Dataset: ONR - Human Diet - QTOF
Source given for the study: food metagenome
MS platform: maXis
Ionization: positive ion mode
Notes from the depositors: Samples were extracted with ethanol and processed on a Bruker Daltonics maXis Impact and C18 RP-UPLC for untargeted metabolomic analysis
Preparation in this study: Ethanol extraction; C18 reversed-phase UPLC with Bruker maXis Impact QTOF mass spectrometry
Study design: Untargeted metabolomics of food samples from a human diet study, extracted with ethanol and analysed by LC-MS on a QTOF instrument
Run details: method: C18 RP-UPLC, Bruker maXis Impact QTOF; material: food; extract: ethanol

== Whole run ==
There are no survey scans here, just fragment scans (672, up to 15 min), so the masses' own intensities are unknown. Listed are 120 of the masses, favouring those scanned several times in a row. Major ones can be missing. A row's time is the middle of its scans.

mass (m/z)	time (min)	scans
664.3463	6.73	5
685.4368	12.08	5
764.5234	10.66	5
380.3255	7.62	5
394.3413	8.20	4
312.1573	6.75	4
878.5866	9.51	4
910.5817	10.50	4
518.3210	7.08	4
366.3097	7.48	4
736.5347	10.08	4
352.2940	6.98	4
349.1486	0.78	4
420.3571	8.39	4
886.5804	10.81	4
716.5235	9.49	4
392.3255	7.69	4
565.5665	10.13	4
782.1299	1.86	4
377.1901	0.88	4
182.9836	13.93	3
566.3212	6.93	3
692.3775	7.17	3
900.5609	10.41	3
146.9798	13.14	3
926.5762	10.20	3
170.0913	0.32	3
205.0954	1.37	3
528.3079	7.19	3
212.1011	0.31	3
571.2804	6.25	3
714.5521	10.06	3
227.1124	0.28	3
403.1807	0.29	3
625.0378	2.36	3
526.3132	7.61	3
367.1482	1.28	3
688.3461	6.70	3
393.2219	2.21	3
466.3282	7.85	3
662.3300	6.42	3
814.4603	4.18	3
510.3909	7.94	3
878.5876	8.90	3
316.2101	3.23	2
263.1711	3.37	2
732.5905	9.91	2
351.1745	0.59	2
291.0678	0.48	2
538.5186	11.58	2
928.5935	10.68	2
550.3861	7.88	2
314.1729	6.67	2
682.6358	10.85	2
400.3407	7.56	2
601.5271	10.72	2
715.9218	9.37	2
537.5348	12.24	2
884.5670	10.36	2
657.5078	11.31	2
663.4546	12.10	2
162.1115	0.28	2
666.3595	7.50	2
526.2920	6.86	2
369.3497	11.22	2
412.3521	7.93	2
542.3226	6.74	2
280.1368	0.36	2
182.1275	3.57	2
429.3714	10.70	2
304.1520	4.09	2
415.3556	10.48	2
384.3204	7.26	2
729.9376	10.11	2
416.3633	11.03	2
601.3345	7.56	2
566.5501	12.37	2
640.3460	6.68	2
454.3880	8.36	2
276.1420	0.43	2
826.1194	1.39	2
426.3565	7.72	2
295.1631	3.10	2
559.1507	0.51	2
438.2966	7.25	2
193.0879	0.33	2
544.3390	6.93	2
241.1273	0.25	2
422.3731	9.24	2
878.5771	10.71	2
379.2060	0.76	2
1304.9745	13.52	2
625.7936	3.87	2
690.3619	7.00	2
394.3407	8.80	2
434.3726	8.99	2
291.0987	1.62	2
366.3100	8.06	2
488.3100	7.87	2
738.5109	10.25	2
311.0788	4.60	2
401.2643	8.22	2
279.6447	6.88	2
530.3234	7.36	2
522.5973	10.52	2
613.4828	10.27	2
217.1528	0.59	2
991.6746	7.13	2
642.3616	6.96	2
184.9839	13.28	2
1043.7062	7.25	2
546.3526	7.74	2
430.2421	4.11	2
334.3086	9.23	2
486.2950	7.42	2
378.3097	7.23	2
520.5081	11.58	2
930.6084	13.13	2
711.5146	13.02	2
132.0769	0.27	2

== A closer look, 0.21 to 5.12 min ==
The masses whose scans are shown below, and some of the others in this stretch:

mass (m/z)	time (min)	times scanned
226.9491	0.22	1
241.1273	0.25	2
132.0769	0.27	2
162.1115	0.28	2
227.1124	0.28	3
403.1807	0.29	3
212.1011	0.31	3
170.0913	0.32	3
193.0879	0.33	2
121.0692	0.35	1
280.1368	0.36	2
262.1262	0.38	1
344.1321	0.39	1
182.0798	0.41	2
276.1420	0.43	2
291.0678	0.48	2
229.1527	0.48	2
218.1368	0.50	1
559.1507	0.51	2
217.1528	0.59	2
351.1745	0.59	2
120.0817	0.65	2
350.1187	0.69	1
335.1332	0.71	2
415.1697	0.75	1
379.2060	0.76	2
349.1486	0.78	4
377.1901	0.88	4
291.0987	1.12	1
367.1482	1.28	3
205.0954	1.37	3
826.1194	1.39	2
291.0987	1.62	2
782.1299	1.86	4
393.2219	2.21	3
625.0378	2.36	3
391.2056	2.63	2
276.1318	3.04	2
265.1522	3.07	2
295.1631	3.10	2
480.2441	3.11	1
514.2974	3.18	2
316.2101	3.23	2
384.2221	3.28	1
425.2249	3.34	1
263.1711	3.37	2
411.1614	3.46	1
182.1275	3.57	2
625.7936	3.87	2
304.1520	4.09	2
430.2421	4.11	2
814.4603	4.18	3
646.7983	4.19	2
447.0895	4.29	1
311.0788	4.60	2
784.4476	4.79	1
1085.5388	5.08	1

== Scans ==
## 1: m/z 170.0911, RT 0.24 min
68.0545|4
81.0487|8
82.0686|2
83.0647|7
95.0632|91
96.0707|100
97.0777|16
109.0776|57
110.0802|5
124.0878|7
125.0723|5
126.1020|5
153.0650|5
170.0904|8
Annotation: Ion formula C7H12N3O2+; adduct and structure open. Possibly formed in the source. Much of the strong signal is not assigned to this ion.

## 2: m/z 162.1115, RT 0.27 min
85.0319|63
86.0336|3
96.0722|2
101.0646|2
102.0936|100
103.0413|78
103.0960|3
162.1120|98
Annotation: Best ion formula, uncertain: C7H16NO3+. This scan alone may not settle the call. Much of the strong signal is not assigned to this ion.

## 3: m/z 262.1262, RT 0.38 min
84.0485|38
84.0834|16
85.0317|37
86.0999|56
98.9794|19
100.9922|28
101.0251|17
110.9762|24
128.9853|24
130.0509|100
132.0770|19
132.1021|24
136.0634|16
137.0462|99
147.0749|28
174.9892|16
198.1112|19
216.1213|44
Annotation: Best ion formula, uncertain: C11H20NO6+.

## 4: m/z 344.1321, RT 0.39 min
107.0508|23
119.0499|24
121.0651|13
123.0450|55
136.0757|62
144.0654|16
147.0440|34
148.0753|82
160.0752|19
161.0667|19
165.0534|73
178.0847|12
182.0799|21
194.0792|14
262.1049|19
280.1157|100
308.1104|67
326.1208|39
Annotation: Likely N-Fructosyl tyrosine, O=C(O)C(Cc1ccc(O)cc1)NCC1(O)OC(CO)C(O)C1O or a close isomer (C15H21NO8, [M+H]+). (p = 0.81).
Possible structures for C15H21NO8 [M+H]+ (probability): 0.16 N-(1-deoxy-fructopyranos-1-yl)-tyrosine betaine, O=C(O)C(Cc1ccc(O)cc1)NCC1(O)OCC(O)C(O)C1O; 0.16 N-Fructosyl tyrosine, O=C(O)C(Cc1ccc(O)cc1)NCC1(O)OC(CO)C(O)C1O; 0.04 O=C(O)C(Cc1ccc(O)cc1)NCC(=O)C(O)C(O)C(O)CO; 0.64 not listed
Peak assignments: m/z 107.0508 C7H7O+; m/z 119.0499 C8H7O+; m/z 121.0651 C8H9O+; m/z 123.0450 C7H7O2+; m/z 136.0757 C8H10NO+; m/z 144.0654 C6H10NO3+; m/z 147.0440 C9H7O2+; m/z 148.0753 C9H10NO+; m/z 160.0752 C10H10NO+; m/z 165.0534 C9H9O3+; m/z 178.0847 C10H12NO2+; m/z 182.0799 C9H12NO3+; m/z 194.0792 C10H12NO3+; m/z 262.1049 C14H16NO4+; m/z 280.1157 C14H18NO5+ (loss of CH2O2 + H2O); m/z 308.1104 C15H18NO6+ (loss of 2 H2O); m/z 326.1208 C15H20NO7+ (loss of H2O)

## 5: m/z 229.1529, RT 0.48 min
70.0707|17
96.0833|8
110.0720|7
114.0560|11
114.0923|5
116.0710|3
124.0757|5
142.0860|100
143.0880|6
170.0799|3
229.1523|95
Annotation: Tentatively Tmap, CC(C(=O)N1CCCC1C(=O)[O-])[N+](C)(C)C (C11H21N2O3, [M]+). (p = 0.68).
Possible structures (probability): 0.68 Tmap, CC(C(=O)N1CCCC1C(=O)[O-])[N+](C)(C)C as [M]+; 0.03 C[N+](C)(C)CCC(=O)N1CCCC1C(=O)O as [M]+ (in silico); 0.29 not listed
Peak assignments: m/z 114.0560 C5H8NO2+; m/z 114.0923 C6H12NO+; m/z 124.0757 C7H10NO+; m/z 142.0860 C7H12NO2+ (loss of C4H9NO); m/z 229.1523 precursor

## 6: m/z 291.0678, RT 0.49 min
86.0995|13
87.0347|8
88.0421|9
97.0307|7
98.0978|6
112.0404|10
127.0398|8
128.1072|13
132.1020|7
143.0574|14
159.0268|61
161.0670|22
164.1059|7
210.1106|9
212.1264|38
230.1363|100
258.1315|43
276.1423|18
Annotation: Ion formula C10H12N4NaO5+; adduct and structure open. Much of the strong signal is not assigned to this ion.

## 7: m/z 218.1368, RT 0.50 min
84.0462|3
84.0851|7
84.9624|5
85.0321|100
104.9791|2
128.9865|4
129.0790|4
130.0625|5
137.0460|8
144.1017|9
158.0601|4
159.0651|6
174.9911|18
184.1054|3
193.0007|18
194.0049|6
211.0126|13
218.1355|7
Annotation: Ion formula C10H20NO4+; adduct and structure open. Much of the strong signal is not assigned to this ion.

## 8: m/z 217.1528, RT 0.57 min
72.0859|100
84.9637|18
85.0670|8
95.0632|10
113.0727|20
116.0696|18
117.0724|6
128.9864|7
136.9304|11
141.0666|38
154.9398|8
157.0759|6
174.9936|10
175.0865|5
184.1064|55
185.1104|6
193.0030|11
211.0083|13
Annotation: Best ion formula, uncertain: C10H21N2O3+. This scan alone may not settle the call. Much of the strong signal is not assigned to this ion.

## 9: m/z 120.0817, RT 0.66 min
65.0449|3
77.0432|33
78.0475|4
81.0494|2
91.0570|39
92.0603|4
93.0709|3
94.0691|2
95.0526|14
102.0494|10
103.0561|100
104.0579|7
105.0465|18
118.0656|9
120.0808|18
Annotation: Best ion formula, uncertain: C8H10N+. This scan alone may not settle the call.

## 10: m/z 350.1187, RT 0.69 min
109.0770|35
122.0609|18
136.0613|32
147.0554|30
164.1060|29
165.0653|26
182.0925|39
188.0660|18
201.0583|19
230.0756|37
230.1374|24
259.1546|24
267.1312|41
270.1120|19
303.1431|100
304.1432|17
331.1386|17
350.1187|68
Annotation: Ion C15H21NNaO7+, likely [M+Na]+ of C15H21NO7; structure open. This scan alone may not settle the call. (p = 0.92).
Peak assignments: m/z 122.0609 C7H8NO+; m/z 136.0613 C4H10NO4+; m/z 182.0925 C11H13NNa+; m/z 188.0660 C9H11NNaO2+; m/z 270.1120 C14H17NNaO3+ (loss of CH4O4); m/z 350.1187 precursor

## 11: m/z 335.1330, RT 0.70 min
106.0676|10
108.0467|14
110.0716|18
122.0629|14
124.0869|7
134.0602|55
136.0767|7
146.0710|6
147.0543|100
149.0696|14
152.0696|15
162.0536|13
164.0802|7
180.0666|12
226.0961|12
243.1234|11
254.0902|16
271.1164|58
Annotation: Ion C15H19N4O5+, likely [M+H]+ of C15H18N4O5; structure open. (p = 0.74).
Peak assignments: m/z 110.0716 C5H8N3+; m/z 124.0869 C6H10N3+; m/z 134.0602 C8H8NO+; m/z 136.0767 C8H10NO+; m/z 146.0710 C8H8N3+; m/z 147.0543 C8H7N2O+; m/z 149.0696 C8H9N2O+; m/z 152.0696 C8H10NO2+; m/z 162.0536 C9H8NO2+; m/z 164.0802 C8H10N3O+; m/z 180.0666 C9H10NO3+; m/z 226.0961 C13H12N3O+; m/z 254.0902 C14H12N3O2+; m/z 271.1164 C14H15N4O2+ (loss of CH2O2 + H2O)

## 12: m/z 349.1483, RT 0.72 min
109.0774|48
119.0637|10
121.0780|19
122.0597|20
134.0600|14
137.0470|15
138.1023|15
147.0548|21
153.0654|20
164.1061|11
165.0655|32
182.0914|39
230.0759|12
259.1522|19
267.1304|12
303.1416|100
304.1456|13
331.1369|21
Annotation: Ion C16H21N4O5+, likely [M+H]+ of C16H20N4O5; structure open. (p = 0.84).
Peak assignments: m/z 109.0774 C6H9N2+; m/z 122.0597 C7H8NO+; m/z 134.0600 C8H8NO+; m/z 138.1023 C7H12N3+; m/z 147.0548 C8H7N2O+; m/z 153.0654 C7H9N2O2+; m/z 164.1061 C10H14NO+; m/z 165.0655 C8H9N2O2+; m/z 182.0914 C8H12N3O2+; m/z 230.0759 C8H12N3O5+; m/z 267.1304 C13H19N2O4+ (loss of C3H2N2O); m/z 303.1416 C15H19N4O3+ (loss of CH2O2); m/z 331.1369 C16H19N4O4+ (loss of H2O)

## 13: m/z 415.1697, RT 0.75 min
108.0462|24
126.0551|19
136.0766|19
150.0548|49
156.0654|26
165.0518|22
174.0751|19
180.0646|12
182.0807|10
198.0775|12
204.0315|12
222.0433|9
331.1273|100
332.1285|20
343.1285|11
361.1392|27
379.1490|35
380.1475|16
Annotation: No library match. Tentative formulas, best first: C18H27N2O9+ 0.55. The first would be C18H26N2O9 as [M+H]+. If C18H27N2O9+: assigned ions: 379.1490 C18H23N2O7+, 361.1392 C18H21N2O6+, 343.1285 C18H19N2O5+, 331.1273 C17H19N2O5+, 198.0775 C9H12NO4+, 182.0807 C9H12NO3+, 180.0646 C9H10NO3+, 174.0751 C7H12NO4+, 165.0518 C4H9N2O5+, 156.0654 C7H10NO3+, 150.0548 C8H8NO2+, 136.0766 C8H10NO+, 126.0551 C6H8NO2+. Neutral losses: 2 H2O to 379.1490, 3 H2O to 361.1392.

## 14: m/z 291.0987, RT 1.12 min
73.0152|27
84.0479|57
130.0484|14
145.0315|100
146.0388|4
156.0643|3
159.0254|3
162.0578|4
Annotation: [M+H]+ of C11H18N2O5S, probably Glutamyl-S-allylcysteine, C=CCSCC(NC(=O)CCC(N)C(=O)O)C(=O)O. (p = 0.83).
Possible structures for C11H18N2O5S [M+H]+ (probability): 0.83 Glutamyl-S-allylcysteine, C=CCSCC(NC(=O)CCC(N)C(=O)O)C(=O)O; 0.17 not listed
Peak assignments: m/z 130.0484 C5H8NO3+ (*C(=O)CCC(N)C(=O)O); m/z 145.0315 C6H9O2S+ (*C(CSCC=C)C(=O)O)

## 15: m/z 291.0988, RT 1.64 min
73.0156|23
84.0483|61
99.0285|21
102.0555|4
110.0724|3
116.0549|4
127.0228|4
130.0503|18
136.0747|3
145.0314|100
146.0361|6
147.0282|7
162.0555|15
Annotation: Tentatively CC=CSCC(NC(=O)CCC(N)C(=O)O)C(=O)O (C11H18N2O5S, [M+H]+). (p = 0.62).
Possible structures for C11H18N2O5S [M+H]+ (probability): 0.62 CC=CSCC(NC(=O)CCC(N)C(=O)O)C(=O)O; 0.38 not listed
Peak assignments: m/z 102.0555 C4H8NO2+; m/z 127.0228 C6H7OS+; m/z 130.0503 C5H8NO3+; m/z 145.0314 C6H9O2S+; m/z 147.0282 C5H7O5+; m/z 162.0555 C9H8NO2+

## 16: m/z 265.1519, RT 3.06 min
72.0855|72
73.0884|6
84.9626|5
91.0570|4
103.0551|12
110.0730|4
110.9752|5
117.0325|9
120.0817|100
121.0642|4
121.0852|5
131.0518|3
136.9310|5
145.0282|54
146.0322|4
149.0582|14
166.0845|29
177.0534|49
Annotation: [M+H]+ of C14H20N2O3, probably Feruloylputrescine, COc1cc(C=CC(=O)NCCCCN)ccc1O. (p = 0.88).
Possible structures for C14H20N2O3 [M+H]+ (probability): 0.88 Feruloylputrescine, COc1cc(C=CC(=O)NCCCCN)ccc1O; 0.12 not listed
Peak assignments: m/z 103.0551 C8H7+; m/z 117.0325 C8H5O+; m/z 120.0817 C8H10N+; m/z 121.0642 C8H9O+; m/z 145.0282 C9H5O2+; m/z 149.0582 C9H9O2+ (*C=Cc1ccc(O)c(OC)c1); m/z 166.0845 C9H12NO2+ (loss of C5H9NO); m/z 177.0534 C10H9O3+ feruloyl acylium

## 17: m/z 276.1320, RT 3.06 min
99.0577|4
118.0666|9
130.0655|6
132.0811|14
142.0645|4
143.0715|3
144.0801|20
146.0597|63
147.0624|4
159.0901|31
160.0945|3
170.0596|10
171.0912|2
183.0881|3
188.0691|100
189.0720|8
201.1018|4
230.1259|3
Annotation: Likely Alanyl-tryptophan, CC(N)C(=O)NC(Cc1c[nH]c2ccccc12)C(=O)O or a close isomer (C14H17N3O3, [M+H]+). (p = 0.71).
Peak assignments: m/z 118.0666 C8H8N+; m/z 130.0655 C9H8N+; m/z 132.0811 C9H10N+; m/z 142.0645 C10H8N+; m/z 144.0801 C10H10N+; m/z 146.0597 C9H8NO+; m/z 159.0901 C10H11N2+; m/z 170.0596 C11H8NO+; m/z 188.0691 C11H10NO2+ (loss of C3H8N2O)

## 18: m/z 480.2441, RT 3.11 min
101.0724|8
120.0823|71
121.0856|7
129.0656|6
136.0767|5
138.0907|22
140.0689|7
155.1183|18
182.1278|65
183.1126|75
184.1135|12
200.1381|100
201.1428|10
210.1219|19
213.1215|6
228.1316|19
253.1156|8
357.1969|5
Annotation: Best ion formula, uncertain: C22H34N5O7+. This ion alone may not settle the call. (p = 0.55).
Peak assignments: m/z 101.0724 C4H9N2O+; m/z 120.0823 C8H10N+; m/z 129.0656 C5H9N2O2+; m/z 136.0767 C8H10NO+; m/z 138.0907 C8H12NO+; m/z 155.1183 C8H15N2O+; m/z 182.1278 C9H16N3O+; m/z 183.1126 C9H15N2O2+; m/z 200.1381 C9H18N3O2+; m/z 210.1219 C10H16N3O2+

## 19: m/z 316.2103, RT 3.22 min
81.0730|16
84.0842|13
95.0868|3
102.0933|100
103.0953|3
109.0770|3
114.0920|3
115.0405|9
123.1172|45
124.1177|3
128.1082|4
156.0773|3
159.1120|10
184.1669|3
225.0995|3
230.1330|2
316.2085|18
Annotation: Best ion formula, uncertain: C16H30NO5+. This scan alone may not settle the call. Much of the strong signal is not assigned to this ion.

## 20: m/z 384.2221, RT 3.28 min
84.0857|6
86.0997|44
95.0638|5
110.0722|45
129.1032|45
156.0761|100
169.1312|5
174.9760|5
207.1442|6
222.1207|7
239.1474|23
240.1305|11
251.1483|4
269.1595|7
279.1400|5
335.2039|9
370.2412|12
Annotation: Ion C17H30N5O5+, likely [M+H]+ of C17H29N5O5; structure open. (p = 0.83).
Possible structures for C17H29N5O5 [M+H]+ (probability): 0.14 CC(C)CC(NC(=O)C(N)C(C)CO)C(=O)NC(Cc1cnc[nH]1)C(=O)O (in silico); 0.04 CCC(C)C(NC(=O)C(N)C(C)CO)C(=O)NC(Cc1cnc[nH]1)C(=O)O (in silico); 0.82 not listed
Peak assignments: m/z 110.0722 C5H8N3+; m/z 129.1032 C6H13N2O+; m/z 156.0761 C6H10N3O2+; m/z 207.1442 C7H19N4O3+; m/z 240.1305 C6H18N5O5+; m/z 251.1483 C12H19N4O2+; m/z 269.1595 C12H21N4O3+

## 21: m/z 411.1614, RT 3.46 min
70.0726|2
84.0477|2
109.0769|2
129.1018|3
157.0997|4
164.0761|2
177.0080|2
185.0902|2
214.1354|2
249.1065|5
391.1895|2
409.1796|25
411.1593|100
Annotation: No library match. Formula: undetermined. Neutral losses: C6H10O5 to 249.1065. By mass alone: 109.0769 C6H9N2+.

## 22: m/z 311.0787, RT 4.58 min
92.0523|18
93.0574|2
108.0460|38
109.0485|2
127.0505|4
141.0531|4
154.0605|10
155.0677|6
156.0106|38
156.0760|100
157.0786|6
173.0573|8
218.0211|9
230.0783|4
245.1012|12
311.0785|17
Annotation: [M+H]+ of C12H14N4O4S, probably Sulfadimethoxine, COc1cc(NS(=O)(=O)c2ccc(N)cc2)nc(OC)n1. (p = 0.79). Class: Benzene and substituted derivatives.
Possible structures for C12H14N4O4S [M+H]+ (probability): 0.79 Sulfadimethoxine, COc1cc(NS(=O)(=O)c2ccc(N)cc2)nc(OC)n1; 0.09 sulphamoprine, COc1cc(OC)nc(NS(=O)(=O)c2ccc(N)cc2)n1; 0.05 Sulfadoxine, COc1ncnc(NS(=O)(=O)c2ccc(N)cc2)c1OC; 0.07 not listed
Peak assignments: m/z 92.0523 C3H10NS+; m/z 154.0605 C6H8N3O2+ (*Nc1cc(OC)nc(OC)n1); m/z 156.0106 C6H6NO2S+ (*S(=O)(=O)c1ccc(N)cc1); m/z 156.0760 C6H10N3O2+ (*Nc1cc(OC)nc(OC)n1); m/z 245.1012 C12H13N4O2+ (loss of H2O2S); m/z 311.0785 precursor

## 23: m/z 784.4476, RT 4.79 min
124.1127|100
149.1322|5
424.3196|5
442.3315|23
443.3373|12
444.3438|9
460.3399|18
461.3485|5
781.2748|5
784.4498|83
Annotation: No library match. Formula: undetermined. Neutral losses: C12H20O10 to 460.3399. By mass alone: 124.1127 C8H14N+.

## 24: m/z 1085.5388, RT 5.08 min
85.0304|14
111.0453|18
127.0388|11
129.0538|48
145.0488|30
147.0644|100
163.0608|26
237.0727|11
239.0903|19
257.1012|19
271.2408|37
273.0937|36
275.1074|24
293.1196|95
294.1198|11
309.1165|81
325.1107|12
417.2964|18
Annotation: [M+H]+ of C50H84O25. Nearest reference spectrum Capsianoside ii, C=CC(C)(CCC=C(C)CCC=C(C)CCC=C(C)COC1OC(C)C(O)C(OC2OC(COC3OC(C)C(O)C(O)C3O)C(O)C(O)C2O)C1O)OC1OC(CO)C(O)C(O)C1OC1OC(CO)C(O)C(O)C1O; the fit is partial, so an isomer is as likely.
Peak assignments: m/z 111.0453 C6H7O2+; m/z 127.0388 C6H7O3+; m/z 129.0538 C6H9O3+; m/z 145.0488 C6H9O4+; m/z 147.0644 C6H11O4+; m/z 163.0608 C6H11O5+; m/z 237.0727 C12H13O5+; m/z 239.0903 C12H15O5+; m/z 257.1012 C12H17O6+; m/z 271.2408 C20H31+; m/z 275.1074 C19H15O2+; m/z 309.1165 C12H21O9+; m/z 325.1107 C12H21O10+; m/z 417.2964 C26H41O4+

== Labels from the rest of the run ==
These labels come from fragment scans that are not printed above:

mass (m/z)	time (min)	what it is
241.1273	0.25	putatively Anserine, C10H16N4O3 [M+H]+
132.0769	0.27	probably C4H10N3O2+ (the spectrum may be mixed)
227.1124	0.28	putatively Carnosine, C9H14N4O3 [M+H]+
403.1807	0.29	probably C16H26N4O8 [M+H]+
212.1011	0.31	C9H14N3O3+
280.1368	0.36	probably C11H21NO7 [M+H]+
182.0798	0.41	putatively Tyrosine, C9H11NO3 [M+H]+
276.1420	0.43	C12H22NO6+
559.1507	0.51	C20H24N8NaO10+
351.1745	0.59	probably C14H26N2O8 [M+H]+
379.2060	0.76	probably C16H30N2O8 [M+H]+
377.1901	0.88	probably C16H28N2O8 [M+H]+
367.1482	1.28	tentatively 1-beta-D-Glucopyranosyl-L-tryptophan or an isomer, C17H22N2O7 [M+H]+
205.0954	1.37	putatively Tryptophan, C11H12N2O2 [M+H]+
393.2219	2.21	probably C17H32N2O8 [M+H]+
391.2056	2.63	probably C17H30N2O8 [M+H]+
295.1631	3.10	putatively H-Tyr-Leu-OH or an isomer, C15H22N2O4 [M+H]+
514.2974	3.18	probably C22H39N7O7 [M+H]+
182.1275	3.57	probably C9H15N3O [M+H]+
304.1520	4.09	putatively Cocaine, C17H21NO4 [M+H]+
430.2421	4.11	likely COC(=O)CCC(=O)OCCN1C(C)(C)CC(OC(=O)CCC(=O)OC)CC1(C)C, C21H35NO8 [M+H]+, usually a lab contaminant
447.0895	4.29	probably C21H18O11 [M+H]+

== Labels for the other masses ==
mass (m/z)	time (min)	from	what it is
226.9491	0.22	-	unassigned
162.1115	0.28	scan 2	tentatively C7H16NO3+ (the spectrum may be mixed)
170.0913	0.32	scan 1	probably C7H12N3O2+ (the spectrum may be mixed)
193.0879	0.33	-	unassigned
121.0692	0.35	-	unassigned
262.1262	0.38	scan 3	tentatively C11H20NO6+
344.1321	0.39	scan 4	likely N-Fructosyl tyrosine or an isomer, C15H21NO8 [M+H]+
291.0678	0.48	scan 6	probably C10H12N4NaO5+ (the spectrum may be mixed)
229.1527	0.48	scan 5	tentatively Tmap, C11H21N2O3 [M]+
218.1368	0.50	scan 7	probably C10H20NO4+ (the spectrum may be mixed)
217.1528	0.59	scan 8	tentatively C10H21N2O3+ (the spectrum may be mixed)
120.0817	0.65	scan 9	tentatively C8H10N+
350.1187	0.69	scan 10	probably C15H21NO7 [M+Na]+
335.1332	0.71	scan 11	probably C15H18N4O5 [M+H]+
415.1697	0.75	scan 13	unassigned
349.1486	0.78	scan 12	probably C16H20N4O5 [M+H]+
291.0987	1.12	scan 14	likely Glutamyl-S-allylcysteine, C11H18N2O5S [M+H]+
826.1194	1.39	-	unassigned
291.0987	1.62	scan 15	tentatively CC=CSCC(NC(=O)CCC(N)C(=O)O)C(=O)O, C11H18N2O5S [M+H]+
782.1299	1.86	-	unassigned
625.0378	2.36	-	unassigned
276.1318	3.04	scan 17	likely Alanyl-tryptophan or an isomer, C14H17N3O3 [M+H]+
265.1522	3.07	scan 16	likely Feruloylputrescine, C14H20N2O3 [M+H]+
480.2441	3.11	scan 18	tentatively C22H34N5O7+
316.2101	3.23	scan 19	tentatively C16H30NO5+ (the spectrum may be mixed)
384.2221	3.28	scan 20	probably C17H29N5O5 [M+H]+
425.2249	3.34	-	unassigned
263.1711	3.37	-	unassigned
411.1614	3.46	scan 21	unassigned
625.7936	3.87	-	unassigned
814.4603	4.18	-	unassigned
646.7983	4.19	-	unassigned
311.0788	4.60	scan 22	likely Sulfadimethoxine, C12H14N4O4S [M+H]+, often an added standard
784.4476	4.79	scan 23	unassigned
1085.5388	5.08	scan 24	tentatively Capsianoside ii or an isomer, C50H84O25 [M+H]+